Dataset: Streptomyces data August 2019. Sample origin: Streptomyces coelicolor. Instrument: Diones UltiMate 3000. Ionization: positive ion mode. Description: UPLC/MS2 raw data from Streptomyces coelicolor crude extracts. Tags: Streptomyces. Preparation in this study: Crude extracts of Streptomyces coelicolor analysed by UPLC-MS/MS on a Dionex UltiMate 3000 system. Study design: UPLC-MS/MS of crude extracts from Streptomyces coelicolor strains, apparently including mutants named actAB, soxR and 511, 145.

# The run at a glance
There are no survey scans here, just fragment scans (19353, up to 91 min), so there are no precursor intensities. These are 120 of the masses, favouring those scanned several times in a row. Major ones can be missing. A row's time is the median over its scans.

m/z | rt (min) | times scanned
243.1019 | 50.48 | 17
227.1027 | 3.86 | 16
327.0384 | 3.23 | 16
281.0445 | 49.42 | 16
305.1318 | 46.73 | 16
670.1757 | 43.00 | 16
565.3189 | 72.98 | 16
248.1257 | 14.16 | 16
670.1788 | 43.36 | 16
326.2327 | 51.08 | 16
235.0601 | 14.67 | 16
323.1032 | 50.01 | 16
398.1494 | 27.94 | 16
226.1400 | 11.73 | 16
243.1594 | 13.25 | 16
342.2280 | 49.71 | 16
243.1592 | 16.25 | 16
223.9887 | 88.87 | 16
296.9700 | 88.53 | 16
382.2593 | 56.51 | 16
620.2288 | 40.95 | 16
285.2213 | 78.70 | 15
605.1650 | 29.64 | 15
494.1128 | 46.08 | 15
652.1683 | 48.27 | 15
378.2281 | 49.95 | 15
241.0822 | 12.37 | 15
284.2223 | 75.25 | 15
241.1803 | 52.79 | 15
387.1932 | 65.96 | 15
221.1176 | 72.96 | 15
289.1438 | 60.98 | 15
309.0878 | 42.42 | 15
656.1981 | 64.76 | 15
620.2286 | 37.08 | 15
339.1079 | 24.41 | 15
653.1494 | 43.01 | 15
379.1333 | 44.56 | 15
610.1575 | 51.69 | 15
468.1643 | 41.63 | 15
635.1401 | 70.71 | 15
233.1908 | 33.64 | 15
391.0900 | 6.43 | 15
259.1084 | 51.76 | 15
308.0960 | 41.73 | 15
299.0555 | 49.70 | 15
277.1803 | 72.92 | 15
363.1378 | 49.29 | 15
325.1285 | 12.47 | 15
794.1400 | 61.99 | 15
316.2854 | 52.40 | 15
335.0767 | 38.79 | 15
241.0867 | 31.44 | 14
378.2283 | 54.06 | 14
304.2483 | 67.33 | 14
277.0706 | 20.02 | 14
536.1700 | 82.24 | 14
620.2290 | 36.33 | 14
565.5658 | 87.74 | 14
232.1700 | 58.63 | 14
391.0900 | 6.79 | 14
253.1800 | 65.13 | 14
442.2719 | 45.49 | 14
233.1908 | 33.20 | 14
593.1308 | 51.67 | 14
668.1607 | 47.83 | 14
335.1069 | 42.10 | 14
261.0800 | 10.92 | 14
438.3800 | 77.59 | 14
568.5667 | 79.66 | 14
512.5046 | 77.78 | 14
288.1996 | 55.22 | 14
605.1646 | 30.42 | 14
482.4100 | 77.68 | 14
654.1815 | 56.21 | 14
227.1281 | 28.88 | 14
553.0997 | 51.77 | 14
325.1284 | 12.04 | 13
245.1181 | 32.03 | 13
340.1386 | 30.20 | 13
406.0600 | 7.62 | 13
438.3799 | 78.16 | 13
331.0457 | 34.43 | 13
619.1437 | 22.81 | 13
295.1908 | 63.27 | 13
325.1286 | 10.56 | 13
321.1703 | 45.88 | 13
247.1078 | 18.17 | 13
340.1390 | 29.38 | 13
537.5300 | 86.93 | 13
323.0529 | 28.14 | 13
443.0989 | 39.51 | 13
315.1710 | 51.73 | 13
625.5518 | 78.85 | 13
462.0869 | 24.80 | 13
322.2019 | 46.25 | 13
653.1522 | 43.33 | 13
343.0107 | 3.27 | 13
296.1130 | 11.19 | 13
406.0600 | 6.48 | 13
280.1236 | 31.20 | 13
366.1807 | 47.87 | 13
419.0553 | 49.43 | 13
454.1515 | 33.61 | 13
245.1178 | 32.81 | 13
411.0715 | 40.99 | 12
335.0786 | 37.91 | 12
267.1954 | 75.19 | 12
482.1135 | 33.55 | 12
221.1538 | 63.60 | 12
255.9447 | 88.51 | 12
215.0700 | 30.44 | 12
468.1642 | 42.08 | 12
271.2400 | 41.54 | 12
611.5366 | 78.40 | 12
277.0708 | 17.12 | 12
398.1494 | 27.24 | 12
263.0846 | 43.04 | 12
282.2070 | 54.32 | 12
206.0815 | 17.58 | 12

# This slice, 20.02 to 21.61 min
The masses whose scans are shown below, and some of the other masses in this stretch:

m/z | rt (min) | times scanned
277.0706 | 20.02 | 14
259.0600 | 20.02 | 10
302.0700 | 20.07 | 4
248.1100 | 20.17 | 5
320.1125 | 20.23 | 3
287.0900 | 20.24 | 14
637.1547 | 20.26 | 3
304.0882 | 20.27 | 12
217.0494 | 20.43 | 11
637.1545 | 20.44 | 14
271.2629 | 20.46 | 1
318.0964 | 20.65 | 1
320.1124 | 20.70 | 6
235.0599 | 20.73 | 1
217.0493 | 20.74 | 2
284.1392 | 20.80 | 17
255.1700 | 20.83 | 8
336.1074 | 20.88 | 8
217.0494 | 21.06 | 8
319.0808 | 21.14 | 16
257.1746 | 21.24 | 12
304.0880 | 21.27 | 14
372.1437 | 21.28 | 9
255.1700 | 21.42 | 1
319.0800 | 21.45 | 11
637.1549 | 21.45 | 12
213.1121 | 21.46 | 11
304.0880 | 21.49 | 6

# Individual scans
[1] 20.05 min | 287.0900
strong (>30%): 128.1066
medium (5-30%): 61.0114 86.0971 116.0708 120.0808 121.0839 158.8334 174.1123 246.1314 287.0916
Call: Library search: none. Formula: undetermined. By mass alone: 120.0808 C8H10N+, 116.0708 C5H10NO2+, 86.0971 C5H12N+.

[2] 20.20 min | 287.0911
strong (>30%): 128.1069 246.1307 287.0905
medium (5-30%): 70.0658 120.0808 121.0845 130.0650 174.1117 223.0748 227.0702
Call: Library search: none. Formula: undetermined. Precursor loses C2H4O2 to 227.0702. By mass alone: 130.0650 C9H8N+, 128.1069 C7H14NO+, 120.0808 C8H10N+, 70.0658 C4H8N+. Commonly read as 120.0808 (phenylalanine immonium), though other structures fit.

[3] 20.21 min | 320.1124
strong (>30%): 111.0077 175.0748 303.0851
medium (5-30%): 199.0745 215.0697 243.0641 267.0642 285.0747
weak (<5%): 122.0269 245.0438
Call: Ion C16H18NO6+, likely [M+NH4]+ of C16H14O6; structure open.
Peak formulas, by exact mass: m/z 111.0077 C5H3O3+; m/z 175.0748 C11H11O2+; m/z 199.0745 C13H11O2+; m/z 215.0697 C13H11O3+; m/z 243.0641 C14H11O4+ (C2H7NO2 lost); m/z 245.0438 C13H9O5+ (C3H9NO lost); m/z 267.0642 C16H11O4+ (2 H2O + NH3 lost); m/z 285.0747 C16H13O5+ (H2O + NH3 lost); m/z 303.0851 C16H15O6+ (NH3 lost)
Chance of each structure for C16H14O6 [M+NH4]+: CC1(O)CC(=O)c2c(Cc3cc(O)cc(=O)o3)cccc2O1 19%; EM18, CC1(O)CC(=O)c2c(O)cccc2C1c1cc(=O)cc(O)o1 18%; Mutactin, Cc1cc(O)c2c(c1-c1cc(=O)cc(O)o1)CC(O)CC2=O 3%; none of these 60%

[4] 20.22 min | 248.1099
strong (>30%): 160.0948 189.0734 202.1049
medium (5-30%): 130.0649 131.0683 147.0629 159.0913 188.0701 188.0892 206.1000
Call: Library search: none. Formula: undetermined. Precursor loses C2H2O to 206.1000, CH2O2 to 202.1049, C2H4O2 to 188.0892. By mass alone: 130.0649 C9H8N+.

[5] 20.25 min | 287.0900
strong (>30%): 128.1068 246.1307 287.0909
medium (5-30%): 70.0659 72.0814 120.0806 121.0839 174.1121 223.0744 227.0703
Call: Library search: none. Formula: undetermined. Precursor loses CH2O2 + H2O to 223.0744. By mass alone: 120.0806 C8H10N+, 72.0814 C4H10N+, 70.0659 C4H8N+. Commonly read as 120.0806 (phenylalanine immonium), though other structures fit.

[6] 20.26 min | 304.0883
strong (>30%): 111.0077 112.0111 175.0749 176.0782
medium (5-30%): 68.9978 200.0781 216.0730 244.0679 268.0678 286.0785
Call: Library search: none. Ranked ion formulas (unconfirmed): C11H19N3O3PS+ 0.37.

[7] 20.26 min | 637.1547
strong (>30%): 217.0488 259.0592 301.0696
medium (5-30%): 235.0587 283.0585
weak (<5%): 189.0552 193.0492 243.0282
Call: Best ion formula, uncertain: C32H29O14+.
Peak formulas, by exact mass: m/z 217.0488 C12H9O4+; m/z 235.0587 C12H11O5+; m/z 243.0282 C13H7O5+; m/z 259.0592 C14H11O5+; m/z 283.0585 C16H11O5+; m/z 301.0696 C16H13O6+

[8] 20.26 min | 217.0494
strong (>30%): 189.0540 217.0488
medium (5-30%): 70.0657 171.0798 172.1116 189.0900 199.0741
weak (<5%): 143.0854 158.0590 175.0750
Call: Best ion formula, uncertain: C12H9O4+.
Peak formulas, by exact mass: m/z 189.0540 C11H9O3+ (CO lost); m/z 217.0488 C12H9O4+ (precursor)

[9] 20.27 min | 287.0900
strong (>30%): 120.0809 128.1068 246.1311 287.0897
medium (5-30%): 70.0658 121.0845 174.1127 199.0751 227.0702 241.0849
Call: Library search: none. Formula: undetermined. By mass alone: 120.0809 C8H10N+, 70.0658 C4H8N+. Commonly read as 120.0809 (phenylalanine immonium), 70.0658 (proline immonium), though other structures fit.

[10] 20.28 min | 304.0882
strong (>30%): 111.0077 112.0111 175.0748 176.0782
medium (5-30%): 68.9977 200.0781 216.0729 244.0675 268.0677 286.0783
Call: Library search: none. Ranked ion formulas (unconfirmed): C11H19N3O3PS+ 0.10. Precursor loses 2 H2O to 268.0677, C2H4O2 to 244.0675.

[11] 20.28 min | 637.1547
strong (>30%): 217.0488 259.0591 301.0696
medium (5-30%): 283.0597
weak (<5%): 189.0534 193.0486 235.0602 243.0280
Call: Best ion formula, uncertain: C32H29O14+.
Peak formulas, by exact mass: m/z 217.0488 C12H9O4+; m/z 259.0591 C14H11O5+; m/z 283.0597 C16H11O5+; m/z 301.0696 C16H13O6+

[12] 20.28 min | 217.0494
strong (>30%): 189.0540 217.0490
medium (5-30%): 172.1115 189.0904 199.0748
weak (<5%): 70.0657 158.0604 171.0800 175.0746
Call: Best ion formula, uncertain: C12H9O4+.
Peak formulas, by exact mass: m/z 189.0540 C11H9O3+ (CO lost); m/z 217.0490 C12H9O4+ (precursor)

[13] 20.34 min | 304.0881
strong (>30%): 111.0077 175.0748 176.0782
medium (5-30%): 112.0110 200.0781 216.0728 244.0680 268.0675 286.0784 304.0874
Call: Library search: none. Ranked ion formulas (unconfirmed): C11H19N3O3PS+ 0.33. Precursor loses 2 H2O to 268.0675.

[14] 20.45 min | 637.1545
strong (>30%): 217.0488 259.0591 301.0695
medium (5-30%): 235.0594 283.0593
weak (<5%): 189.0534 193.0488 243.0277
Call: Best ion formula, uncertain: C32H29O14+.
Peak formulas, by exact mass: m/z 217.0488 C12H9O4+; m/z 235.0594 C12H11O5+; m/z 243.0277 C13H7O5+; m/z 259.0591 C14H11O5+; m/z 283.0593 C16H11O5+; m/z 301.0695 C16H13O6+

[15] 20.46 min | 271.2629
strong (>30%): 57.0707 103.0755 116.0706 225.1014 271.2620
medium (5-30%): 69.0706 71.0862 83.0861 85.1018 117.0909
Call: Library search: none. Formula: undetermined. By mass alone: 117.0909 C6H13O2+, 103.0755 C5H11O2+, 85.1018 C6H13+, 83.0861 C6H11+, 71.0862 C5H11+, 69.0706 C5H9+, 57.0707 C4H9+.

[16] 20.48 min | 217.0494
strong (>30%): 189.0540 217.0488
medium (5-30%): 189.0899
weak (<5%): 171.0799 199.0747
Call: Best ion formula, uncertain: C12H9O4+.
Peak formulas, by exact mass: m/z 189.0540 C11H9O3+ (CO lost); m/z 217.0488 C12H9O4+ (precursor)

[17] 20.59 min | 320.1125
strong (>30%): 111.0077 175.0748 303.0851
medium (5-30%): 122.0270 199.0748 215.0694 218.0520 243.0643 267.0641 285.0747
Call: Ion C16H18NO6+, likely [M+NH4]+ of C16H14O6; structure open.
Peak formulas, by exact mass: m/z 111.0077 C5H3O3+; m/z 175.0748 C11H11O2+; m/z 199.0748 C13H11O2+; m/z 215.0694 C13H11O3+; m/z 243.0643 C14H11O4+ (C2H7NO2 lost); m/z 267.0641 C16H11O4+ (2 H2O + NH3 lost); m/z 285.0747 C16H13O5+ (H2O + NH3 lost); m/z 303.0851 C16H15O6+ (NH3 lost)
Chance of each structure for C16H14O6 [M+NH4]+: CC1(O)CC(=O)c2c(Cc3cc(O)cc(=O)o3)cccc2O1 19%; EM18, CC1(O)CC(=O)c2c(O)cccc2C1c1cc(=O)cc(O)o1 18%; Mutactin, Cc1cc(O)c2c(c1-c1cc(=O)cc(O)o1)CC(O)CC2=O 3%; none of these 60%

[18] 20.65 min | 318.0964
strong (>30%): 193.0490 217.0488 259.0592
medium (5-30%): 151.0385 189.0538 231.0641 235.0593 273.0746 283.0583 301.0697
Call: Best ion formula, uncertain: C16H16NO6+.
Peak formulas, by exact mass: m/z 151.0385 C8H7O3+; m/z 189.0538 C11H9O3+; m/z 193.0490 C10H9O4+; m/z 217.0488 C12H9O4+; m/z 231.0641 C13H11O4+ (C3H5NO2 lost); m/z 235.0593 C12H11O5+ (C4H5NO lost); m/z 259.0592 C14H11O5+ (C2H5NO lost); m/z 273.0746 C15H13O5+ (CH3NO lost); m/z 283.0583 C16H11O5+ (H2O + NH3 lost); m/z 301.0697 C16H13O6+ (NH3 lost)

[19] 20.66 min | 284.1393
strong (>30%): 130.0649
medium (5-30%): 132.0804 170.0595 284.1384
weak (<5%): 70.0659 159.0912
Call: cyclo(L-Trp-L-Pro), C16H17N3O2, [M+H]+, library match (level 2). SMILES O=C1NC(Cc2c[nH]c3ccccc23)C(=O)N2CCCC12.
Peak formulas, by exact mass: m/z 70.0659 C4H8N+ pyrrolinium (proline/pyrrolidine immonium); m/z 130.0649 C9H8N+ indolylmethyl (quinolinium); m/z 132.0804 C9H10N+ (piece *Cc1c[nH]c2ccccc12); m/z 159.0912 C10H11N2+ tryptophan immonium; m/z 170.0595 C11H8NO+; m/z 284.1384 C16H18N3O2+ (precursor)

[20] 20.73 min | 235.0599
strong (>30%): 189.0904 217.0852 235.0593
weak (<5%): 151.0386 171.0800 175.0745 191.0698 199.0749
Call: Reads as calcium adduct ion (CaC7H14N3O2Na+).

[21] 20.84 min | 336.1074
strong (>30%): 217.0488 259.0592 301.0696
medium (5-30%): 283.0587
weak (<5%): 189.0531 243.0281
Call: Ion C16H18NO7+, likely [M+NH4]+ of C16H14O7; structure open.
Peak formulas, by exact mass: m/z 217.0488 C12H9O4+; m/z 243.0281 C13H7O5+; m/z 259.0592 C14H11O5+ (C2H7NO2 lost); m/z 283.0587 C16H11O5+ (2 H2O + NH3 lost); m/z 301.0696 C16H13O6+ (H2O + NH3 lost)

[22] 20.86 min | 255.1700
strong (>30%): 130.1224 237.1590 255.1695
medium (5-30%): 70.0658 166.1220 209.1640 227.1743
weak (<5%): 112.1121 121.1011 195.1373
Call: Ion C13H23N2O3+, likely [M+H]+ of C13H22N2O3; structure open.
Peak formulas, by exact mass: m/z 70.0658 C4H8N+; m/z 121.1011 C9H13+; m/z 130.1224 C7H16NO+; m/z 166.1220 C10H16NO+ (C3H7NO2 lost); m/z 209.1640 C12H21N2O+ (CH2O2 lost); m/z 227.1743 C12H23N2O2+ (CO lost); m/z 237.1590 C13H21N2O2+ (H2O lost); m/z 255.1695 C13H23N2O3+ (precursor)

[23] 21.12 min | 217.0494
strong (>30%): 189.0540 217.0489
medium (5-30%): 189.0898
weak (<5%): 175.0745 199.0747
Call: Best ion formula, uncertain: C12H9O4+.
Peak formulas, by exact mass: m/z 189.0540 C11H9O3+ (CO lost); m/z 217.0489 C12H9O4+ (precursor)

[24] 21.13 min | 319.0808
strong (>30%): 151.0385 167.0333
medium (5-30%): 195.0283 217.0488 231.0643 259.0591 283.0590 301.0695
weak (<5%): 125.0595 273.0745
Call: [M+H]+ of C16H14O7, probably SEK-4b, Cc1cc(O)cc2c1C(=O)CC(O)(Cc1cc(O)cc(=O)o1)O2.
Peak formulas, by exact mass: m/z 151.0385 C8H7O3+; m/z 167.0333 C8H7O4+; m/z 195.0283 C9H7O5+; m/z 217.0488 C12H9O4+; m/z 231.0643 C13H11O4+ (C3H4O3 lost); m/z 259.0591 C14H11O5+ (C2H4O2 lost); m/z 273.0745 C15H13O5+ (CH2O2 lost); m/z 283.0590 C16H11O5+ (2 H2O lost); m/z 301.0695 C16H13O6+ (H2O lost)
Chance of each structure for C16H14O7 [M+H]+: SEK-4b, Cc1cc(O)cc2c1C(=O)CC(O)(Cc1cc(O)cc(=O)o1)O2 76%; Cc1cc(O)cc2oc(CC(=O)CC(=O)CC(=O)O)cc(=O)c12 4%; none of these 20%

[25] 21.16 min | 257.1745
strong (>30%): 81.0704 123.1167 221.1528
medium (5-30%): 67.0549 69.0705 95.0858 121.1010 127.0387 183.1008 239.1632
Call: Ion C14H25O4+, likely [M+H]+ of C14H24O4; structure open.
Peak formulas, by exact mass: m/z 67.0549 C5H7+; m/z 69.0705 C5H9+; m/z 81.0704 C6H9+; m/z 95.0858 C7H11+; m/z 121.1010 C9H13+; m/z 123.1167 C9H15+; m/z 127.0387 C6H7O3+; m/z 183.1008 C10H15O3+ (C4H10O lost); m/z 221.1528 C14H21O2+ (2 H2O lost); m/z 239.1632 C14H23O3+ (H2O lost)

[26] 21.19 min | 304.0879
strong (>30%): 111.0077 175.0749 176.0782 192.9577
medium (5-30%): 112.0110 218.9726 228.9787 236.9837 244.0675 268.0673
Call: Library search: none. Ranked ion formulas (unconfirmed): C11H19N3O3PS+ 0.14. Precursor loses 2 H2O to 268.0673.

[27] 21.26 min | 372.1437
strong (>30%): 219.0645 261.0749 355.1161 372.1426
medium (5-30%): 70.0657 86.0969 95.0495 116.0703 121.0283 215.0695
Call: Ion C20H22NO6+, likely [M+H]+ of C20H21NO6; structure open.
Peak formulas, by exact mass: m/z 70.0657 C4H8N+; m/z 86.0969 C5H12N+; m/z 95.0495 C6H7O+; m/z 116.0703 C5H10NO2+; m/z 121.0283 C7H5O2+; m/z 215.0695 C13H11O3+; m/z 219.0645 C12H11O4+; m/z 261.0749 C14H13O5+; m/z 355.1161 C20H19O6+ (NH3 lost); m/z 372.1426 C20H22NO6+ (precursor)

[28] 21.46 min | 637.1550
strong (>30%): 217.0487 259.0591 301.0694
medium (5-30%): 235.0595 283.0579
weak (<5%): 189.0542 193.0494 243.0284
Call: Best ion formula, uncertain: C32H29O14+.
Peak formulas, by exact mass: m/z 217.0487 C12H9O4+; m/z 235.0595 C12H11O5+; m/z 243.0284 C13H7O5+; m/z 259.0591 C14H11O5+; m/z 301.0694 C16H13O6+

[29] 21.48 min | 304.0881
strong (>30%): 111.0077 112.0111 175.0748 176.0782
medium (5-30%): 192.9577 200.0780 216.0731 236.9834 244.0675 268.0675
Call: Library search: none. Ranked ion formulas (unconfirmed): C11H19N3O3PS+ 0.33. Precursor loses 2 H2O to 268.0675, C2H4O2 to 244.0675.

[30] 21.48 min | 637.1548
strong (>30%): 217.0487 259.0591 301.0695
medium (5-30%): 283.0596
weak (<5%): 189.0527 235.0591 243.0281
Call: Best ion formula, uncertain: C32H29O14+.
Peak formulas, by exact mass: m/z 217.0487 C12H9O4+; m/z 243.0281 C13H7O5+; m/z 259.0591 C14H11O5+; m/z 283.0596 C16H11O5+; m/z 301.0695 C16H13O6+

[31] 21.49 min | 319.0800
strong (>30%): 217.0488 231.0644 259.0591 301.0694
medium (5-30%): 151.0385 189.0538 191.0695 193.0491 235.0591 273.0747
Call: Best ion formula, uncertain: C16H15O7+.
Peak formulas, by exact mass: m/z 151.0385 C8H7O3+; m/z 189.0538 C11H9O3+; m/z 191.0695 C11H11O3+; m/z 193.0491 C10H9O4+; m/z 217.0488 C12H9O4+; m/z 231.0644 C13H11O4+ (C3H4O3 lost); m/z 235.0591 C12H11O5+ (C4H4O2 lost); m/z 259.0591 C14H11O5+ (C2H4O2 lost); m/z 273.0747 C15H13O5+ (CH2O2 lost); m/z 301.0694 C16H13O6+ (H2O lost)

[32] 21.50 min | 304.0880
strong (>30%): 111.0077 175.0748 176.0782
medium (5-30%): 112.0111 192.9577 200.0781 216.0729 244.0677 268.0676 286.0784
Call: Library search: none. Ranked ion formulas (unconfirmed): C11H19N3O3PS+ 0.30.

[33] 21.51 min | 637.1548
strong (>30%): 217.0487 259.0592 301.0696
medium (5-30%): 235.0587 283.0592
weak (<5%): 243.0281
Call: Best ion formula, uncertain: C32H29O14+.
Peak formulas, by exact mass: m/z 217.0487 C12H9O4+; m/z 235.0587 C12H11O5+; m/z 243.0281 C13H7O5+; m/z 259.0592 C14H11O5+; m/z 283.0592 C16H11O5+; m/z 301.0696 C16H13O6+

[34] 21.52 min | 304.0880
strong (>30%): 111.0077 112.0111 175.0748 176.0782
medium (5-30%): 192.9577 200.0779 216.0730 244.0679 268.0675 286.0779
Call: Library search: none. Ranked ion formulas (unconfirmed): C11H19N3O3PS+ 0.33. Precursor loses H2O to 286.0779, 2 H2O to 268.0675.

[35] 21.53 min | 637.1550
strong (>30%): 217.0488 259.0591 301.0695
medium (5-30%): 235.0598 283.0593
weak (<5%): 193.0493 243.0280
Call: Best ion formula, uncertain: C32H29O14+.
Peak formulas, by exact mass: m/z 217.0488 C12H9O4+; m/z 235.0598 C12H11O5+; m/z 243.0280 C13H7O5+; m/z 259.0591 C14H11O5+; m/z 283.0593 C16H11O5+; m/z 301.0695 C16H13O6+

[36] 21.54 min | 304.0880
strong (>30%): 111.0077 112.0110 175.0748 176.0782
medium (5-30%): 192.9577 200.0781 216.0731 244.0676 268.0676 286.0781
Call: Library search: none. Ranked ion formulas (unconfirmed): C11H19N3O3PS+ 0.33. Precursor loses H2O to 286.0781, 2 H2O to 268.0676, C2H4O2 to 244.0676.

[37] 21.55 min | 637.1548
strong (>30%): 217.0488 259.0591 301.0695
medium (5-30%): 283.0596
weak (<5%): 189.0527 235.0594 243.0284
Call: Best ion formula, uncertain: C32H29O14+.
Peak formulas, by exact mass: m/z 217.0488 C12H9O4+; m/z 235.0594 C12H11O5+; m/z 243.0284 C13H7O5+; m/z 259.0591 C14H11O5+; m/z 283.0596 C16H11O5+; m/z 301.0695 C16H13O6+

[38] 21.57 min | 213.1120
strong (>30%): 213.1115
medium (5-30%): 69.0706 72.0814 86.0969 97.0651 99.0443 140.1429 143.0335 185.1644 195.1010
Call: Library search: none. Formula: undetermined. Precursor loses H2O to 195.1010. By mass alone: 99.0443 C5H7O2+, 97.0651 C6H9O+, 72.0814 C4H10N+, 69.0706 C5H9+.

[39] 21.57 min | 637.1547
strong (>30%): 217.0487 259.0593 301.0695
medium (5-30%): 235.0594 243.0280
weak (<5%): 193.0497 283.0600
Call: Best ion formula, uncertain: C32H29O14+.
Peak formulas, by exact mass: m/z 217.0487 C12H9O4+; m/z 235.0594 C12H11O5+; m/z 243.0280 C13H7O5+; m/z 259.0593 C14H11O5+; m/z 283.0600 C16H11O5+; m/z 301.0695 C16H13O6+

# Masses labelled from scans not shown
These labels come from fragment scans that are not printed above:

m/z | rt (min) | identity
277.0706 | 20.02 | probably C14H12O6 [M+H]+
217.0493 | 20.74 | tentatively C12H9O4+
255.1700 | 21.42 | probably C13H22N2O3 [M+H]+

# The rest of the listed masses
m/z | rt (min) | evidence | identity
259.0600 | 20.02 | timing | probably [M+H-H2O]+ of the molecule that gives 277.0706 (C14H12O6)
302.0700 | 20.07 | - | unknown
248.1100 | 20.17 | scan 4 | unknown
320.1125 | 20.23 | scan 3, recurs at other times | probably C16H14O6 [M+NH4]+ (perhaps background, or a peak's tail)
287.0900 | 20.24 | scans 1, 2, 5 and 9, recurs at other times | unknown (perhaps background, or a peak's tail)
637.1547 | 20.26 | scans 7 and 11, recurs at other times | tentatively C32H29O14+ (perhaps background, or a peak's tail)
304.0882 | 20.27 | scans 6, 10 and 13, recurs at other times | unknown (perhaps background, or a peak's tail)
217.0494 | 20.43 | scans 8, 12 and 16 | tentatively C12H9O4+
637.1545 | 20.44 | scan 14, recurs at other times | tentatively C32H29O14+ (perhaps background, or a peak's tail)
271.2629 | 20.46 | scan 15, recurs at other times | unknown (perhaps background, or a peak's tail)
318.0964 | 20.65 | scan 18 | tentatively C16H16NO6+
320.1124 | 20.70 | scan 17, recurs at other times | probably C16H14O6 [M+NH4]+ (perhaps background, or a peak's tail)
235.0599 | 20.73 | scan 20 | probably a calcium adduct ion
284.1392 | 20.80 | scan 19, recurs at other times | putatively cyclo(L-Trp-L-Pro), C16H17N3O2 [M+H]+ (perhaps background, or a peak's tail)
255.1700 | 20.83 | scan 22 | probably C13H22N2O3 [M+H]+
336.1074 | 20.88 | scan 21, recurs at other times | probably C16H14O7 [M+NH4]+ (perhaps background, or a peak's tail)
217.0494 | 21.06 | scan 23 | tentatively C12H9O4+
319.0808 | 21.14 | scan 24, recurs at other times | likely SEK-4b, C16H14O7 [M+H]+ (perhaps background, or a peak's tail)
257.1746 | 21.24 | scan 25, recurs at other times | probably C14H24O4 [M+H]+ (perhaps background, or a peak's tail)
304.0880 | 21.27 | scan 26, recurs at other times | unknown (perhaps background, or a peak's tail)
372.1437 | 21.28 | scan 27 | probably C20H21NO6 [M+H]+
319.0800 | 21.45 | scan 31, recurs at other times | tentatively C16H15O7+ (perhaps background, or a peak's tail)
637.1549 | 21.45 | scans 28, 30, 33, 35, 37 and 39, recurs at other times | tentatively C32H29O14+ (perhaps background, or a peak's tail)
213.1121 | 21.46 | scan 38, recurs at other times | unknown (perhaps background, or a peak's tail)
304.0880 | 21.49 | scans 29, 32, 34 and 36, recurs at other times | unknown (perhaps background, or a peak's tail)

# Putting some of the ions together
- At 20.02 min, 2 masses probably come from one molecule, C14H12O6: 277.0706 [M+H]+ and 259.0600 [M+H-H2O]+.